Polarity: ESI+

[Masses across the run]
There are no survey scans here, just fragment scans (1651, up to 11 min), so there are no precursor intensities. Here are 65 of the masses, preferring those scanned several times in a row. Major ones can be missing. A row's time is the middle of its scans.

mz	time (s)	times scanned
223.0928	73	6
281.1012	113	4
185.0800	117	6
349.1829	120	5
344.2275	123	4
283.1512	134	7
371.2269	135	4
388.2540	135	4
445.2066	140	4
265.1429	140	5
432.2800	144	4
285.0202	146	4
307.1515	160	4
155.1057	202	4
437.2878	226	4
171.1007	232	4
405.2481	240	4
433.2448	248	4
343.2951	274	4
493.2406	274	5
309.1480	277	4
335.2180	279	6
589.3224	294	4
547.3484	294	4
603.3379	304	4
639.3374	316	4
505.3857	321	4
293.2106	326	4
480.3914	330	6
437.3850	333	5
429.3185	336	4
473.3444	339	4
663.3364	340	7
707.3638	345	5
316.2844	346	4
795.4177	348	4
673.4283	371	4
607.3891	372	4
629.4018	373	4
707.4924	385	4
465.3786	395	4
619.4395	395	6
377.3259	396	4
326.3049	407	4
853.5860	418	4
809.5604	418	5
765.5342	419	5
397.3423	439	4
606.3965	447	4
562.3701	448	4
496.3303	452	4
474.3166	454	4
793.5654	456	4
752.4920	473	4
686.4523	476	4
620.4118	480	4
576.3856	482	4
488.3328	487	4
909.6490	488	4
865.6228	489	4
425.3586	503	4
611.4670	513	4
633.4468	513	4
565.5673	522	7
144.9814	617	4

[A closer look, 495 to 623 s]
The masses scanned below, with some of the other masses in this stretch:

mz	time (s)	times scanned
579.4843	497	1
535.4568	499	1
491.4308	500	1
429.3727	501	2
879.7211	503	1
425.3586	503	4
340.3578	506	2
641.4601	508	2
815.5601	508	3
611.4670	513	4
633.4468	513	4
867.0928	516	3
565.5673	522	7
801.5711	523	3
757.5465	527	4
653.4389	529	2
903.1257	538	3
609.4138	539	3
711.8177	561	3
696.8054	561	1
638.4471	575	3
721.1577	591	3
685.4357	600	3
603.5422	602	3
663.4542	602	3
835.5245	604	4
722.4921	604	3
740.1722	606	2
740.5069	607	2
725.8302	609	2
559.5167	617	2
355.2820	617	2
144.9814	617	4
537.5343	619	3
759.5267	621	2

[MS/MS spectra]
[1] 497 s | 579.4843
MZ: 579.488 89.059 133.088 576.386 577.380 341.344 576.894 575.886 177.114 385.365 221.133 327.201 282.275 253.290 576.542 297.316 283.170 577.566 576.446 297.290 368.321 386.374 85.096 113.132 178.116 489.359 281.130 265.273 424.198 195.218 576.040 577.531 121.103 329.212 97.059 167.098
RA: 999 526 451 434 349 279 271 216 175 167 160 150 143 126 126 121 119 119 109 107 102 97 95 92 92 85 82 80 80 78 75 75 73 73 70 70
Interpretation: Small ions: 113.132 C8H17+, 89.059 C4H9O2+. Possible markers: 89.059 (polyethylene glycol unit). No confident formula. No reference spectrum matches.

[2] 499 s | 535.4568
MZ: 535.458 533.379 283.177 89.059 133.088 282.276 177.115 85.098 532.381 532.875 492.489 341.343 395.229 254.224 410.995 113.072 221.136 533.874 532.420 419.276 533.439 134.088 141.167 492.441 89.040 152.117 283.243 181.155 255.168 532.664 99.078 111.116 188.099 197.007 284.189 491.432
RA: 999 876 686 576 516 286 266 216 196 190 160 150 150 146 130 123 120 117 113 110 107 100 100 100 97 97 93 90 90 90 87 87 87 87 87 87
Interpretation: Ion formula probably C30H63O7+.

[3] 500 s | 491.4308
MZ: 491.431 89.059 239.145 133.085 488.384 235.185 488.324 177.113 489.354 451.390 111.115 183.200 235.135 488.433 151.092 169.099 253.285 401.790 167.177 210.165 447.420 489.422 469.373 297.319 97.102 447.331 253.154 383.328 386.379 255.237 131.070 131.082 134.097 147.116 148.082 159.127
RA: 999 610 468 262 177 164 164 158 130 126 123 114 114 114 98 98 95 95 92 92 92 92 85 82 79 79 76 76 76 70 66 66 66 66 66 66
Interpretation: Ion C28H59O6+, likely [M+H]+ of C28H58O6; structure open.

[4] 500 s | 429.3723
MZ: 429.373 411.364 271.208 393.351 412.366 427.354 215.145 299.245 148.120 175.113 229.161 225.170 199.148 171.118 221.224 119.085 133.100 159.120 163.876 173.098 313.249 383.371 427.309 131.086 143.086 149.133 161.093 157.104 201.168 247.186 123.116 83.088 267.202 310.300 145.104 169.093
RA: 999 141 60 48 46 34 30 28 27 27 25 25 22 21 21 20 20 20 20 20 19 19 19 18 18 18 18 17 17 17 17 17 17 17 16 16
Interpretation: Ion formula probably C29H49O2+.

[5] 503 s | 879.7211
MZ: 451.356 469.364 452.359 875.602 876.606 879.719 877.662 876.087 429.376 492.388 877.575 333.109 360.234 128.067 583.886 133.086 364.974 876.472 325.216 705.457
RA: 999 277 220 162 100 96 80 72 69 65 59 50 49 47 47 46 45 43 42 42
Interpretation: Ion formula probably C58H96NaO4+. A better scan would help confirm this. (p = 0.87).
Peaks: m/z 325.216 C22H29O2+; m/z 333.109 C19H18NaO4+; m/z 451.356 C31H47O2+; m/z 469.364 C29H50NaO3+; m/z 879.719 C58H96NaO4+ precursor

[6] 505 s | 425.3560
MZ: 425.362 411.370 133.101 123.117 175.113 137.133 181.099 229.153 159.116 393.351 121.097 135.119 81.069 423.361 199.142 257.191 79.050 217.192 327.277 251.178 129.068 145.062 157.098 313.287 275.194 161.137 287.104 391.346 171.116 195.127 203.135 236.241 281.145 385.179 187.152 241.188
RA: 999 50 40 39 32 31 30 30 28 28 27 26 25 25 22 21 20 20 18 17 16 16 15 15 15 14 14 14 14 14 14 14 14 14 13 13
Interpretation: Small ions: 159.116 C12H15+, 133.101 C10H13+, 123.117 C9H15+, 121.097 C4H13N2O2+, 81.069 C6H9+. No confident formula. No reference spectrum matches.

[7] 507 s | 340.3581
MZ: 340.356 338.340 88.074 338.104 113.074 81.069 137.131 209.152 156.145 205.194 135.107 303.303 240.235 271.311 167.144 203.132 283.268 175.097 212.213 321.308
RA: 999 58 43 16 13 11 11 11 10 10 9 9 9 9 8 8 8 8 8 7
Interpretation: The ion is C22H46NO+. A better scan would help confirm this.

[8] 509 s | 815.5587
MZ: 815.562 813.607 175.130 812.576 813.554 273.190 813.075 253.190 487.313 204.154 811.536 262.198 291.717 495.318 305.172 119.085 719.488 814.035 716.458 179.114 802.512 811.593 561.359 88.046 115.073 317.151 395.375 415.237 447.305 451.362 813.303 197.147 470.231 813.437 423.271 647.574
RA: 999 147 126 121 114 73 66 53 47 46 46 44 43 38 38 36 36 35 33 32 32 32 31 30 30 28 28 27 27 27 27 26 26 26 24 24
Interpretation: Ion formula probably C42H82NNaO10P+. What was isolated is the M+1 isotope of that ion.

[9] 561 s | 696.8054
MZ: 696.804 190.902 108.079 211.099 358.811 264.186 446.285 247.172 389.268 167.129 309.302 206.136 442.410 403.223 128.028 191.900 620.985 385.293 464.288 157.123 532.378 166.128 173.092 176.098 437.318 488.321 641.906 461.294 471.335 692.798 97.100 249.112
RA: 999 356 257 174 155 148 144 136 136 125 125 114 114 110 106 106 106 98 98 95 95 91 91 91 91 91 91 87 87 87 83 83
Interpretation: Small ions: 173.092 C7H13N2O3+, 167.129 C8H15N4+, 97.100 C7H13+. No confident formula. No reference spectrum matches.

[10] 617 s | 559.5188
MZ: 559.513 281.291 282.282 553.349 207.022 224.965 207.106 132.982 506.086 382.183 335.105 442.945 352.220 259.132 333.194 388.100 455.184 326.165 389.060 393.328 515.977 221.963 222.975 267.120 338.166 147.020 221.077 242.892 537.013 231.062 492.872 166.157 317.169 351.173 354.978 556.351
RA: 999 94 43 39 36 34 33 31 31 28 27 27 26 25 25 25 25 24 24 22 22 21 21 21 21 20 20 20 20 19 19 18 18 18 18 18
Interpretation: Ion formula probably C34H68N2NaO2+. This ion alone may not settle the call.

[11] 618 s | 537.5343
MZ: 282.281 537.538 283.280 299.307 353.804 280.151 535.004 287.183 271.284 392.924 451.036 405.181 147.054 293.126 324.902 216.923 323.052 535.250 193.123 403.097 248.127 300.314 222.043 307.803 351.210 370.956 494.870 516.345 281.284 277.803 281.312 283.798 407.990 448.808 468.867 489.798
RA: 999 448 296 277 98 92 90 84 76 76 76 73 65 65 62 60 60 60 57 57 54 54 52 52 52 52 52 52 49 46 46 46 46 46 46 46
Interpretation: Ion formula probably C34H69N2O2+.

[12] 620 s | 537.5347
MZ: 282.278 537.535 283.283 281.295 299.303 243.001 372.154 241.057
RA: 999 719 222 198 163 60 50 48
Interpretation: Tentatively N-[2-(hexadecanoylamino)ethyl]hexadecanamide, CCCCCCCCCCCCCCCC(=O)NCCNC(=O)CCCCCCCCCCCCCCC or a related isomer (C34H68N2O2, [M+H]+). (p = 0.68). Likely class: Fatty Acyls.
Peaks: m/z 281.295 C18H37N2+; m/z 282.278 C18H36NO+; m/z 537.535 C34H69N2O2+ precursor

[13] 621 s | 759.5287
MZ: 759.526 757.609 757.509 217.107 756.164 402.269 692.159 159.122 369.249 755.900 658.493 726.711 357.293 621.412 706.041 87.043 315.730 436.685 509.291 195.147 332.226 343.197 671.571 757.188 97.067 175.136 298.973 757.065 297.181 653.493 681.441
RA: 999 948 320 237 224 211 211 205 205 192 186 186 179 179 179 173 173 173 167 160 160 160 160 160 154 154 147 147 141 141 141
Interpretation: Ion formula probably C40H76N2O9P+.

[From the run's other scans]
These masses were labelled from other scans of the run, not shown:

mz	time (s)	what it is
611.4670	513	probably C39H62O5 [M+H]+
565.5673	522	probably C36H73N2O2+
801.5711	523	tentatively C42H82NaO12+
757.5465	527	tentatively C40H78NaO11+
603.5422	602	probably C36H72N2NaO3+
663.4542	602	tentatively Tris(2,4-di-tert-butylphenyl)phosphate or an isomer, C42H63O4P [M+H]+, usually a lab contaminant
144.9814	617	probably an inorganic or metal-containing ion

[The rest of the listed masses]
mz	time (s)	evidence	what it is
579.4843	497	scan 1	unknown
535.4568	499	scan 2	tentatively C30H63O7+
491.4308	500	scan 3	probably C28H58O6 [M+H]+
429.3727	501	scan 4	tentatively C29H49O2+
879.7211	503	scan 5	tentatively C58H96NaO4+
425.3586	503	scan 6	unknown
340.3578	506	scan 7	probably C22H46NO+
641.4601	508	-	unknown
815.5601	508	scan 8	perhaps an isotope peak of C42H82NNaO10P+
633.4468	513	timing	probably [M+Na]+ of the molecule that gives 611.4670 (C39H62O5)
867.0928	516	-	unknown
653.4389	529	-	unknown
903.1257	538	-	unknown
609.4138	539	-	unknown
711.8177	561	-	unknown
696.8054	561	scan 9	unknown
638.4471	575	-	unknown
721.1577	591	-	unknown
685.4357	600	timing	probably [M+Na]+ of the molecule that gives 663.4542 (tentatively Tris(2,4-di-tert-butylphenyl)phosphate or an isomer), usually a lab contaminant
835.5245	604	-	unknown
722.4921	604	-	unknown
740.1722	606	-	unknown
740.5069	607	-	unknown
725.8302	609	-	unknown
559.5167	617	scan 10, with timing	probably [M+Na]+ of the molecule that gives 537.5343 (tentatively N-[2-(hexadecanoylamino)ethyl]hexadecanamide or an isomer), usually a lab contaminant
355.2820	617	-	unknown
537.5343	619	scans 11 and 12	tentatively N-[2-(hexadecanoylamino)ethyl]hexadecanamide or an isomer, C34H68N2O2 [M+H]+, usually a lab contaminant
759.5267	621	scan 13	tentatively C40H76N2O9P+

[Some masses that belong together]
- At 513 s, 2 masses probably come from one molecule, C39H62O5: 611.4670 [M+H]+ and 633.4468 [M+Na]+.
- At 602 s, 2 masses probably come from one molecule, tentatively Tris(2,4-di-tert-butylphenyl)phosphate or an isomer (C42H63O4P), usually a lab contaminant: 663.4542 [M+H]+ and 685.4357 [M+Na]+.
- At 619 s, 2 masses probably come from one molecule, tentatively N-[2-(hexadecanoylamino)ethyl]hexadecanamide or an isomer (C34H68N2O2), usually a lab contaminant: 537.5343 [M+H]+ and 559.5167 [M+Na]+.